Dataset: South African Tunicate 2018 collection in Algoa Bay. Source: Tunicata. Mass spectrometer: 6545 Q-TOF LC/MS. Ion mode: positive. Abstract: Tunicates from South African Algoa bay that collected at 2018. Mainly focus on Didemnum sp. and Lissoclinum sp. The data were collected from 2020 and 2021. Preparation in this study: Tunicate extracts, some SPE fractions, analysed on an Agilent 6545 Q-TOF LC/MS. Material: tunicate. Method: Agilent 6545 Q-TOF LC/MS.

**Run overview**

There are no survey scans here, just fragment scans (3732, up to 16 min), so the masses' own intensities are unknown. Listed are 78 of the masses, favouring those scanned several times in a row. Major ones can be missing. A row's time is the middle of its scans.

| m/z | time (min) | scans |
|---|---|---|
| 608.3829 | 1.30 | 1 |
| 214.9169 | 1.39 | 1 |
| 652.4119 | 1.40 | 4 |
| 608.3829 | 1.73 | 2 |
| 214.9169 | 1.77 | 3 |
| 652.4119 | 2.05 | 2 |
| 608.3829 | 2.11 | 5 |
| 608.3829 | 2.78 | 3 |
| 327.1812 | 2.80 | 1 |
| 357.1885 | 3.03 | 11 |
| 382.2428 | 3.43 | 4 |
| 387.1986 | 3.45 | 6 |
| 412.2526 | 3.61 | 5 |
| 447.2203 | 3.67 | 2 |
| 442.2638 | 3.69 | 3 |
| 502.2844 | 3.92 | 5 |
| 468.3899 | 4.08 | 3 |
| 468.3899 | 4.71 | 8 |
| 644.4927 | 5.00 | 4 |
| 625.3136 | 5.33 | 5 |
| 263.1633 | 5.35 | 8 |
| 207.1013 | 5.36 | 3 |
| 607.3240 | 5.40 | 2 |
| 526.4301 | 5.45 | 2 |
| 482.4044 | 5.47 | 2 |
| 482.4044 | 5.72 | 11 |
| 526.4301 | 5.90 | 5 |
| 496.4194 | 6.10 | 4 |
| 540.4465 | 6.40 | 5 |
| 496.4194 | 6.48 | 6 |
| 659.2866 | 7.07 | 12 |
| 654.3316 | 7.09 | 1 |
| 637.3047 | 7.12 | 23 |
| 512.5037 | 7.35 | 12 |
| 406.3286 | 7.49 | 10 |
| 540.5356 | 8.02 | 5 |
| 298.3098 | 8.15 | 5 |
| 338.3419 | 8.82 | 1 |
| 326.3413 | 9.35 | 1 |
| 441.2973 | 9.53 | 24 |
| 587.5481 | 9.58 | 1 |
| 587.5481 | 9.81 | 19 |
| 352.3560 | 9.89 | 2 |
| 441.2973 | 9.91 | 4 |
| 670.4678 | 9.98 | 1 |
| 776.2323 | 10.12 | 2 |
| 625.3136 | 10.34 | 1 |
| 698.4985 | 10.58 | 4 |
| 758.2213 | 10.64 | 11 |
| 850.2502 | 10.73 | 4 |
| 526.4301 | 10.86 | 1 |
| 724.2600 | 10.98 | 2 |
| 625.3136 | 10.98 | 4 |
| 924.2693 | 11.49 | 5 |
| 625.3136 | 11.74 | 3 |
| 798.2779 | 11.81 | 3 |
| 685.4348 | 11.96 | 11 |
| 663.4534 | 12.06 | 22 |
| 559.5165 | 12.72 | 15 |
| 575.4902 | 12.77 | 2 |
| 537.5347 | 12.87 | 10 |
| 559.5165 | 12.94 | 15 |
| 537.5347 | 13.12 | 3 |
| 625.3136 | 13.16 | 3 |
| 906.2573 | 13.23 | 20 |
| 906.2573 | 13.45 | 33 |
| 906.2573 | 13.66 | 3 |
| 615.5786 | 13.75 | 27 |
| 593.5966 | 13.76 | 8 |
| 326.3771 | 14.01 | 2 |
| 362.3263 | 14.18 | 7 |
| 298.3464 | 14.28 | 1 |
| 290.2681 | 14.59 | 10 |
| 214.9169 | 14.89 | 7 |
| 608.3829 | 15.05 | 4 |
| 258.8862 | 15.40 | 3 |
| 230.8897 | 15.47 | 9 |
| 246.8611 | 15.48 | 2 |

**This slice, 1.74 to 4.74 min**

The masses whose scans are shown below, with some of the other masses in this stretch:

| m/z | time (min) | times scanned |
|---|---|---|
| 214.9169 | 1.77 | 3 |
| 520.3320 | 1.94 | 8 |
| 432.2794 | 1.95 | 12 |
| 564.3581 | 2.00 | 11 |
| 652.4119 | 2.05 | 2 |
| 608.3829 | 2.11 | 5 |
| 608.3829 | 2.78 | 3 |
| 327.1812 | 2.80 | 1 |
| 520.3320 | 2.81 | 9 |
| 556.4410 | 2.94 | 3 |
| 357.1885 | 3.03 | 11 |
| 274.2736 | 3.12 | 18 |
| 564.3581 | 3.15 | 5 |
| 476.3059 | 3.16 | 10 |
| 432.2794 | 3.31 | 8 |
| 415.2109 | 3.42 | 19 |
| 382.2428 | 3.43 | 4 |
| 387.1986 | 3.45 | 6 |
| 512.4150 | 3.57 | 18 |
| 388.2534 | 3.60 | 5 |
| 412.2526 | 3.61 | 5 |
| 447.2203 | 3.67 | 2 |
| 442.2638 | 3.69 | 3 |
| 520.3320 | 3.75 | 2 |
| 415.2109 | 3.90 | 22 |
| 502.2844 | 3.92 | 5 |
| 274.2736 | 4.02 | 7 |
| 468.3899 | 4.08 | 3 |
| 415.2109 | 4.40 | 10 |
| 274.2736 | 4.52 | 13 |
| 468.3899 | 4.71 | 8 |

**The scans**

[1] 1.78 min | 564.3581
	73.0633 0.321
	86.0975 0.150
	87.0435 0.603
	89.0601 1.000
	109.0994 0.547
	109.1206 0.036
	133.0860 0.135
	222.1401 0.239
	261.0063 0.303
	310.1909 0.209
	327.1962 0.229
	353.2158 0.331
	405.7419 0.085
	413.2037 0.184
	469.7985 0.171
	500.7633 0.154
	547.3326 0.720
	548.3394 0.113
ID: [M+NH4]+ of C24H50O13, probably dodecaethylene glycol, OCCOCCOCCOCCOCCOCCOCCOCCOCCOCCOCCOCCO. (p = 0.87).
Fragment ions:
- m/z 87.0435 C4H7O2+
- m/z 89.0601 C4H9O2+
- m/z 133.0860 C6H13O3+
- m/z 222.1401 C17H18+•
- m/z 310.1909 C21H26O2+•
- m/z 547.3326 C24H51O13+
Candidates for C24H50O13 [M+NH4]+, with the chance of each:
- 0.87 dodecaethylene glycol, OCCOCCOCCOCCOCCOCCOCCOCCOCCOCCOCCOCCO
- 0.13 not listed

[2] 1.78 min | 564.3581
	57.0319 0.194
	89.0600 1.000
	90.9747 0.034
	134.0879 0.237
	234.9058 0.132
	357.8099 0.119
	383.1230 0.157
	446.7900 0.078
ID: [M+NH4]+ of C24H50O13, probably dodecaethylene glycol, OCCOCCOCCOCCOCCOCCOCCOCCOCCOCCOCCOCCO. (p = 0.75).
Fragment ions:
- m/z 89.0600 C4H9O2+
Candidates for C24H50O13 [M+NH4]+, with the chance of each:
- 0.75 dodecaethylene glycol, OCCOCCOCCOCCOCCOCCOCCOCCOCCOCCOCCOCCO
- 0.25 not listed

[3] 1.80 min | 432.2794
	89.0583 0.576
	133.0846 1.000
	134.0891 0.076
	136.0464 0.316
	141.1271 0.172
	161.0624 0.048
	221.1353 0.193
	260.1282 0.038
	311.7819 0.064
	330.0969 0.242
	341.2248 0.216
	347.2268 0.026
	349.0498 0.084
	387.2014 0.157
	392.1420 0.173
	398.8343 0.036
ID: Tentative composition C18H42NO10+. This scan alone may not settle the call.

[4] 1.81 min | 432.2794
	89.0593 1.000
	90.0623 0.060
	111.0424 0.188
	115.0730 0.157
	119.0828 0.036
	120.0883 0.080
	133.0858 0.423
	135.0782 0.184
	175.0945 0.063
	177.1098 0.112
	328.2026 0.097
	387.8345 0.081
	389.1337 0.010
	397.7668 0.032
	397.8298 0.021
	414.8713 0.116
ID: Tentative composition C18H42NO10+. This scan alone may not settle the call. (p = 0.82).
Fragment ions:
- m/z 89.0593 C4H9O2+
- m/z 133.0858 C6H13O3+

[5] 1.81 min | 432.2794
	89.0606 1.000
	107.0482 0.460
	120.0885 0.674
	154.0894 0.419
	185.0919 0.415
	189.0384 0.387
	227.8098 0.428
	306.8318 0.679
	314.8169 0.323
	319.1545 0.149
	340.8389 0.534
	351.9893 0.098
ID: Tentative composition C18H42NO10+. This scan alone may not settle the call. Some main peaks are unassigned, so the spectrum may be mixed.

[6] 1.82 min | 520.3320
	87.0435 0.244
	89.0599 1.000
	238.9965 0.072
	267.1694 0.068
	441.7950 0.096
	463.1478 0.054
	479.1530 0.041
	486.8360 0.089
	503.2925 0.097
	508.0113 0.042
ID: [M+NH4]+ of C22H46O12, probably undecaethylene glycol, OCCOCCOCCOCCOCCOCCOCCOCCOCCOCCOCCO. (p = 0.83).
Fragment ions:
- m/z 87.0435 C4H7O2+
- m/z 89.0599 C4H9O2+
Candidates for C22H46O12 [M+NH4]+, with the chance of each:
- 0.83 undecaethylene glycol, OCCOCCOCCOCCOCCOCCOCCOCCOCCOCCOCCO
- 0.17 not listed

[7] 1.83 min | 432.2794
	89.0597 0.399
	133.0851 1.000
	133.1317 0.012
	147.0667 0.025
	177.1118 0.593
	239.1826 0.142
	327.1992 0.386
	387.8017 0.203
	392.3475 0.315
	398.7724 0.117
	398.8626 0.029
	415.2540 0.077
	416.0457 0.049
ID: Likely Nonaethylene glycol, OCCOCCOCCOCCOCCOCCOCCOCCOCCO or a close isomer (C18H38O10, [M+NH4]+). (p = 0.84). Likely class: Organooxygen compounds.
Fragment ions:
- m/z 89.0597 C4H9O2+
- m/z 133.0851 C6H13O3+
- m/z 177.1118 C8H17O4+
- m/z 415.2540 C18H39O10+
Candidates for C18H38O10 [M+NH4]+, with the chance of each:
- 0.36 Nonaethylene glycol, OCCOCCOCCOCCOCCOCCOCCOCCOCCO
- 0.64 not listed

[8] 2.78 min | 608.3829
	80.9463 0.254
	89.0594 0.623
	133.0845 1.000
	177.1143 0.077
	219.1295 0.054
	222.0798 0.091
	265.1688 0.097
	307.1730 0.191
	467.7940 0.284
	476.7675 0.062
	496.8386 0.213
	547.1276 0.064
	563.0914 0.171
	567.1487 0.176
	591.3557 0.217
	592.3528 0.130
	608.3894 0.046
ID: Tentative composition C26H58NO14+.

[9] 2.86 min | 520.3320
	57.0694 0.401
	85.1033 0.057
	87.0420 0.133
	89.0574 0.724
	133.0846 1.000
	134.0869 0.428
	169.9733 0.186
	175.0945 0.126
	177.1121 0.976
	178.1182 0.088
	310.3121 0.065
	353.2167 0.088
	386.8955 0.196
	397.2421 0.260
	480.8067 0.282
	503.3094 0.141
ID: Tentative composition C22H50NO12+. This scan alone may not settle the call.

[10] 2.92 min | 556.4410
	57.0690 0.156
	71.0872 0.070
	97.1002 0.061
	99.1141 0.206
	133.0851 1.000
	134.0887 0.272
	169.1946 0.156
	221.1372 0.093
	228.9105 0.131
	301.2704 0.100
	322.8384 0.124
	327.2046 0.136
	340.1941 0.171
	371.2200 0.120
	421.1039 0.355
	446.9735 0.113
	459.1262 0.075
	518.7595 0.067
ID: Likely Octaethylene glycol monododecyl ether, CCCCCCCCCCCCOCCOCCOCCOCCOCCOCCOCCOCCO or a close isomer (C28H58O9, [M+NH4]+). Some main peaks are unassigned, so the spectrum may be mixed.

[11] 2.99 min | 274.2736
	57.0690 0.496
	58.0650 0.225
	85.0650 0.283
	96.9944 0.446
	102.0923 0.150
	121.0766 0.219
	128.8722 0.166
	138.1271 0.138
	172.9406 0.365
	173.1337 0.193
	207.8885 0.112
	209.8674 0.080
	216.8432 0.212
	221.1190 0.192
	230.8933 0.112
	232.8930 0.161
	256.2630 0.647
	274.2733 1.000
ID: C16H36NO2+; most likely C16H35NO2 as [M+H]+. No structure assigned.

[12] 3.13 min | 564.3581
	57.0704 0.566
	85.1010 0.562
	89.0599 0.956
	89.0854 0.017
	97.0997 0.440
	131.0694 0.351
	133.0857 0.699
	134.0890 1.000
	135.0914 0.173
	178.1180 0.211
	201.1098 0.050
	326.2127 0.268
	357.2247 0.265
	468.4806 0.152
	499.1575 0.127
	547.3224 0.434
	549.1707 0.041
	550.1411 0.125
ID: Tentative composition C24H54NO13+.

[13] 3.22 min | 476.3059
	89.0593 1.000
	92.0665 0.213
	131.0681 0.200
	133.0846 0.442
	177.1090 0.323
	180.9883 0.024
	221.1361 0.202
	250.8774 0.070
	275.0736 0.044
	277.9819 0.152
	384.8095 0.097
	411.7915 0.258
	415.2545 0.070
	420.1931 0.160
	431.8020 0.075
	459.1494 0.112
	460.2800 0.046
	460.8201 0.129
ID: [M+NH4]+ of C20H42O11, probably decaethylene glycol, OCCOCCOCCOCCOCCOCCOCCOCCOCCOCCO. Some main peaks are unassigned, so the spectrum may be mixed.

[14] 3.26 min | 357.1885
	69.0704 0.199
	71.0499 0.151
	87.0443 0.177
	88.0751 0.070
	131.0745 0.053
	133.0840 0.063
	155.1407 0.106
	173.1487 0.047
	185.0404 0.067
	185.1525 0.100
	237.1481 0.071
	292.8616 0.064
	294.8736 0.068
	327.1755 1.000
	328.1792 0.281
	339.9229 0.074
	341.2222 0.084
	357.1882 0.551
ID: Low-mass fragments fit 88.0751 C4H10NO+, 87.0443 C4H7O2+, 71.0499 C4H7O+, 69.0704 C5H9+.

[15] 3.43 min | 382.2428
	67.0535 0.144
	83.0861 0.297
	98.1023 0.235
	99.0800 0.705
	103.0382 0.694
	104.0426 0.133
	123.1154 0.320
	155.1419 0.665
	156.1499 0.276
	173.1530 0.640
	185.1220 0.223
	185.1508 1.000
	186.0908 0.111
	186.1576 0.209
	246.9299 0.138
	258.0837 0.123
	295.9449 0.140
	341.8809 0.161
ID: Low-mass fragments fit 103.0382 C4H7O3+, 83.0861 C6H11+, 67.0535 C5H7+.

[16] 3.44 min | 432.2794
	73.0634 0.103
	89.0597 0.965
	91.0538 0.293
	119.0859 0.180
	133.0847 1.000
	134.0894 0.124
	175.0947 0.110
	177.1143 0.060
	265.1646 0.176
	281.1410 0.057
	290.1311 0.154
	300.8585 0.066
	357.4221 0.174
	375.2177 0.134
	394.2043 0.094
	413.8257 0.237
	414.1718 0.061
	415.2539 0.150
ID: Tentative composition C18H42NO10+. This scan alone may not settle the call.

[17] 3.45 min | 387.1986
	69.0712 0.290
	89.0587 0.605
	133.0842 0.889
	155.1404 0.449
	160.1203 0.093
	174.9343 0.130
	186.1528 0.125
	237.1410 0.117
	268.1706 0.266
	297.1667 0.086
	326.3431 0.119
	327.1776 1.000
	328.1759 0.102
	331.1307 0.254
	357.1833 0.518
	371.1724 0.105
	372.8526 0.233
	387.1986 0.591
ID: Mass differences fit C2H4O2 to 327.1776. Low-mass fragments fit 89.0587 C4H9O2+. Often a marker: 89.0587 (polyethylene glycol unit); isomers are possible.

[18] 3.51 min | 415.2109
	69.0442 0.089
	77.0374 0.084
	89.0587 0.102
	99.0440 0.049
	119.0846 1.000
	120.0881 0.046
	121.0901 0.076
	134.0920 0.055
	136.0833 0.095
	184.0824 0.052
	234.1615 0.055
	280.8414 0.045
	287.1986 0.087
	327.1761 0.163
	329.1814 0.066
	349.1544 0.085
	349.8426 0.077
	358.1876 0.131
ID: Tentative composition C24H31O6+. (p = 0.74).
Fragment ions:
- m/z 99.0440 C5H7O2+
- m/z 119.0846 C9H11+
Candidates for C24H30O6 [M+H]+, with the chance of each:
- 0.17 Austinoneol, C=C1C2(C)CC3=C(C)C4(C=CC(=O)OC4(C)C)CCC3(C)C1(C(=O)OC)C(=O)C2O
- 0.83 not listed

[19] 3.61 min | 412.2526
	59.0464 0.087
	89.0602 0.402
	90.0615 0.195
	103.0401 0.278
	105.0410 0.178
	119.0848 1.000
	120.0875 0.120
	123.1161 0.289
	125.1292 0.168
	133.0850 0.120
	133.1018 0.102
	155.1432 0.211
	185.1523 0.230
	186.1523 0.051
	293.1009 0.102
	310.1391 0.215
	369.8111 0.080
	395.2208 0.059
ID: Low-mass fragments fit 155.1432 C10H19O+, 133.1018 C10H13+, 123.1161 C9H15+, 119.0848 C9H11+, 89.0602 C4H9O2+. Often a marker: 89.0602 (polyethylene glycol unit); isomers are possible.

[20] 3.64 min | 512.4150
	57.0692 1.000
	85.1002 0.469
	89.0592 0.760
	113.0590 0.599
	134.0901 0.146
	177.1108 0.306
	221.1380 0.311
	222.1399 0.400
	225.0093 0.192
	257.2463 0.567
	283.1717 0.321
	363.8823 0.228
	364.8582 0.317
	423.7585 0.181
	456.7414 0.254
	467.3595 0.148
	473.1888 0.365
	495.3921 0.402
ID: C26H58NO8+; most likely C26H54O8 as [M+NH4]+. No structure assigned. (p = 0.74).
Fragment ions:
- m/z 57.0692 C4H9+
- m/z 85.1002 C6H13+
- m/z 89.0592 C4H9O2+
- m/z 113.0590 C6H9O2+
- m/z 221.1380 C10H21O5+
- m/z 257.2463 C16H33O2+
- m/z 467.3595 C24H51O8+
Candidates for C26H54O8 [M+NH4]+, with the chance of each:
- 0.46 Dodecylheptaglycol, CCCCCCCCCCCCOCCOCCOCCOCCOCCOCCOCCO
- 0.03 CCCCCCOCCOCCOCCOCCOCCOCCOCCOCCCCCC
- 0.51 not listed

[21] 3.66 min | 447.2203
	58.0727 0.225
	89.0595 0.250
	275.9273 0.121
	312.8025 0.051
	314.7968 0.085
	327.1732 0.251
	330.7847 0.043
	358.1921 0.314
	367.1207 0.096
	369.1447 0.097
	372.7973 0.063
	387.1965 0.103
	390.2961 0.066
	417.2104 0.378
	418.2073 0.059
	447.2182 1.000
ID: Ranked ion formulas (unconfirmed): C25H35O5S+, score 0.10. Mass differences fit CH2O to 417.2104. Low-mass fragments fit 89.0595 C4H9O2+. Often a marker: 89.0595 (polyethylene glycol unit); isomers are possible.

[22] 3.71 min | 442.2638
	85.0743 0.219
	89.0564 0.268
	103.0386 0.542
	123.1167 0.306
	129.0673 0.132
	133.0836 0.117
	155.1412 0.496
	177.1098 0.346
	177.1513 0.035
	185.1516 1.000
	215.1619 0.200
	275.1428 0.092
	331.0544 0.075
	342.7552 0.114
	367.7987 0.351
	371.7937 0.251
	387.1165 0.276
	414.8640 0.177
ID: Low-mass fragments fit 123.1167 C9H15+, 103.0386 C4H7O3+.

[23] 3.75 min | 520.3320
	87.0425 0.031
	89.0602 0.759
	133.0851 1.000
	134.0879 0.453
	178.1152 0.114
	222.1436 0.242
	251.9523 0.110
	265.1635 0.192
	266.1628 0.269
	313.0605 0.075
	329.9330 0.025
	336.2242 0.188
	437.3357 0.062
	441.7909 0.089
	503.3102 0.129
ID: [M+NH4]+ of C22H46O12; best candidate, uncertain: undecaethylene glycol, OCCOCCOCCOCCOCCOCCOCCOCCOCCOCCOCCO. (p = 0.55). Likely class: Organooxygen compounds. This scan alone may not settle the call.
Fragment ions:
- m/z 89.0602 C4H9O2+
- m/z 133.0851 C6H13O3+
- m/z 265.1635 C12H25O6+
Candidates for C22H46O12 [M+NH4]+, with the chance of each:
- 0.55 undecaethylene glycol, OCCOCCOCCOCCOCCOCCOCCOCCOCCOCCOCCO
- 0.45 not listed

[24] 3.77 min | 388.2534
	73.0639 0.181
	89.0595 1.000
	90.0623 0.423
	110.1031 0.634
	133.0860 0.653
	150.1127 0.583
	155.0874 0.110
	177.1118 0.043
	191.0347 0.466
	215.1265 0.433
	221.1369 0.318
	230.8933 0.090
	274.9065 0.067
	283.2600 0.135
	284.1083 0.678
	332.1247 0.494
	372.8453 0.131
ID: Tentative composition C16H38NO9+. Some main peaks are unassigned, so the spectrum may be mixed.

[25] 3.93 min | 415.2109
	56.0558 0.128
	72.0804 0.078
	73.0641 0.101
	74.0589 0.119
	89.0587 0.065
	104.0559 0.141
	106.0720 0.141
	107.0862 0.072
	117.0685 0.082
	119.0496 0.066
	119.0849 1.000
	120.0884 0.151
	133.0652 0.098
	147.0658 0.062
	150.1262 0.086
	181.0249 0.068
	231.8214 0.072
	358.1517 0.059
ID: Tentative composition C24H31O6+. (p = 0.78).
Fragment ions:
- m/z 73.0641 C4H9O+
- m/z 107.0862 C8H11+
- m/z 119.0496 C8H7O+
- m/z 119.0849 C9H11+
- m/z 133.0652 C9H9O+
- m/z 147.0658 C6H11O4+
Candidates for C24H30O6 [M+H]+, with the chance of each:
- 0.14 Dimethyldibenzylidene sorbitol, Cc1ccc(C2OC3COC(c4ccc(C)c(C)c4)OC3C(C(O)CO)O2)cc1C
- 0.86 not listed

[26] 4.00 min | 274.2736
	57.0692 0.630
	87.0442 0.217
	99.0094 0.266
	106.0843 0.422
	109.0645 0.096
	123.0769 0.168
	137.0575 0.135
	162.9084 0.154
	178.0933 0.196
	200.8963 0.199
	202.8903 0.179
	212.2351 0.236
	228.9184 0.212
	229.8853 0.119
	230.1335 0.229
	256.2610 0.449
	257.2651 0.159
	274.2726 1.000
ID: C16H36NO2+; most likely C16H35NO2 as [M+H]+. No structure assigned. Some main peaks are unassigned, so the spectrum may be mixed.

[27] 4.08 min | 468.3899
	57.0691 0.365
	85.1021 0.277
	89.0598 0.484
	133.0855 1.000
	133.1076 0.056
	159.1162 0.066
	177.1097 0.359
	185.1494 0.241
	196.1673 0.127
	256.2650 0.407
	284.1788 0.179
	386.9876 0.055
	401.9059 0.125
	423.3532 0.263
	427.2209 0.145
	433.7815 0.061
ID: C24H54NO7+; most likely C24H50O7 as [M+NH4]+. No structure assigned. (p = 0.79).
Fragment ions:
- m/z 57.0691 C4H9+
- m/z 85.1021 C6H13+
- m/z 159.1162 C12H15+
Candidates for C24H50O7 [M+NH4]+, with the chance of each:
- 0.46 Hexaethylene glycol monododecyl ether, CCCCCCCCCCCCOCCOCCOCCOCCOCCOCCO
- 0.08 CCCCCCOCCOCCOCCOCCOCCOCCOCCCCCC
- 0.46 not listed

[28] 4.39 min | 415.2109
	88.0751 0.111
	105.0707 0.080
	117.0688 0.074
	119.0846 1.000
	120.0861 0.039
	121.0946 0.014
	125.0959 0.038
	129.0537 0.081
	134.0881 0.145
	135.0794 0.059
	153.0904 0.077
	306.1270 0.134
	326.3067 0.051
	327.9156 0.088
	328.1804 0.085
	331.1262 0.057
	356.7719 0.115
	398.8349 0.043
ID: Tentative composition C24H31O6+. (p = 0.86).
Fragment ions:
- m/z 105.0707 C8H9+
- m/z 117.0688 C9H9+
- m/z 119.0846 C9H11+
- m/z 129.0537 C6H9O3+
- m/z 135.0794 C9H11O+
- m/z 153.0904 C9H13O2+
Candidates for C24H30O6 [M+H]+, with the chance of each:
- 0.17 Austinoneol, C=C1C2(C)CC3=C(C)C4(C=CC(=O)OC4(C)C)CCC3(C)C1(C(=O)OC)C(=O)C2O
- 0.04 Dimethyldibenzylidene sorbitol, Cc1ccc(C2OC3COC(c4ccc(C)c(C)c4)OC3C(C(O)CO)O2)cc1C
- 0.79 not listed

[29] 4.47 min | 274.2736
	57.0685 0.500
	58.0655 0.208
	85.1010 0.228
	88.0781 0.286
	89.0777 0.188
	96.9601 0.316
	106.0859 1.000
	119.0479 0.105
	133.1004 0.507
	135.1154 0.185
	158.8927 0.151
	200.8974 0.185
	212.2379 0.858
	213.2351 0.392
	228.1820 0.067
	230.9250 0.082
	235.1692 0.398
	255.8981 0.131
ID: Ion formula C16H36NO2+; adduct and structure open.

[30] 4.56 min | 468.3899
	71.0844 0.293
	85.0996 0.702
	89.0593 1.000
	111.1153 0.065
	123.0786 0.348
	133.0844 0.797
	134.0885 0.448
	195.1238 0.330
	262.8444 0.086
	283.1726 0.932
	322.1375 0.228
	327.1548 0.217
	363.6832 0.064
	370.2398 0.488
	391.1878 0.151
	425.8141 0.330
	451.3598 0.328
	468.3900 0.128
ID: Ion formula C24H54NO7+; adduct and structure open. This scan alone may not settle the call. Some main peaks are unassigned, so the spectrum may be mixed.

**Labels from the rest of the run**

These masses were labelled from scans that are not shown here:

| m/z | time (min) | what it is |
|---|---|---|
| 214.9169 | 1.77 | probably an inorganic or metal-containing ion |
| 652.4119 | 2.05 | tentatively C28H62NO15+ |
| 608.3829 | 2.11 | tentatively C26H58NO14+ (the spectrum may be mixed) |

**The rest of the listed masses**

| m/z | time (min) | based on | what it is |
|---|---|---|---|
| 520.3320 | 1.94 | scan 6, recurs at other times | likely undecaethylene glycol, C22H46O12 [M+NH4]+, usually a lab contaminant (perhaps background, or a peak's tail) |
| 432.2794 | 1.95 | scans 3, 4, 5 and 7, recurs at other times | likely Nonaethylene glycol or an isomer, C18H38O10 [M+NH4]+, usually a lab contaminant (perhaps background, or a peak's tail) |
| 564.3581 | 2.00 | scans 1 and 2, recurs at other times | likely dodecaethylene glycol, C24H50O13 [M+NH4]+, usually a lab contaminant (perhaps background, or a peak's tail) |
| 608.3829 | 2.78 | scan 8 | tentatively C26H58NO14+ |
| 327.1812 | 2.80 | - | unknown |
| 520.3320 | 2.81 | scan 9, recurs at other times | tentatively C22H50NO12+ (perhaps background, or a peak's tail) |
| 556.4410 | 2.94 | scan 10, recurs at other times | likely Octaethylene glycol monododecyl ether or an isomer, C28H58O9 [M+NH4]+ (the spectrum may be mixed), usually a lab contaminant (perhaps background, or a peak's tail) |
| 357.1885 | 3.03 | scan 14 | unknown |
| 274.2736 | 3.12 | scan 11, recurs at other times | probably C16H35NO2 [M+H]+ (perhaps background, or a peak's tail) |
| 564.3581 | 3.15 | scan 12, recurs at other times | tentatively C24H54NO13+ (perhaps background, or a peak's tail) |
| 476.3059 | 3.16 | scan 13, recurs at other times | likely decaethylene glycol, C20H42O11 [M+NH4]+ (the spectrum may be mixed), usually a lab contaminant (perhaps background, or a peak's tail) |
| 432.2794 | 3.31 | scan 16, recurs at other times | tentatively C18H42NO10+ (perhaps background, or a peak's tail) |
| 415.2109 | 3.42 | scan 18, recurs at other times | tentatively C24H31O6+ (perhaps background, or a peak's tail) |
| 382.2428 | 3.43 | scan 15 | unknown |
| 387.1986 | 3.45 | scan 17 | unknown |
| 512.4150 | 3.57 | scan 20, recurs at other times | probably C26H54O8 [M+NH4]+ (perhaps background, or a peak's tail) |
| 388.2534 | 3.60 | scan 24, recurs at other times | tentatively C16H38NO9+ (the spectrum may be mixed) (perhaps background, or a peak's tail) |
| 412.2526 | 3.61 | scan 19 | unknown |
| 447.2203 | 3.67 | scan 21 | unknown |
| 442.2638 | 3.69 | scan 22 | unknown |
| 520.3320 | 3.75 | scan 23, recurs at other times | tentatively undecaethylene glycol, C22H46O12 [M+NH4]+, usually a lab contaminant (perhaps background, or a peak's tail) |
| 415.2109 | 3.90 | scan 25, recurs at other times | tentatively C24H31O6+ (perhaps background, or a peak's tail) |
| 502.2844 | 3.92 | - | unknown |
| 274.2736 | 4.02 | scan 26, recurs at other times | probably C16H35NO2 [M+H]+ (the spectrum may be mixed) (perhaps background, or a peak's tail) |
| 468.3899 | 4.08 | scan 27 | probably C24H50O7 [M+NH4]+ |
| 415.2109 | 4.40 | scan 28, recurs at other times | tentatively C24H31O6+ (perhaps background, or a peak's tail) |
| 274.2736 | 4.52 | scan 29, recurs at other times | probably C16H36NO2+ (perhaps background, or a peak's tail) |
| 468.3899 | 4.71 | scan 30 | probably C24H54NO7+ (the spectrum may be mixed) |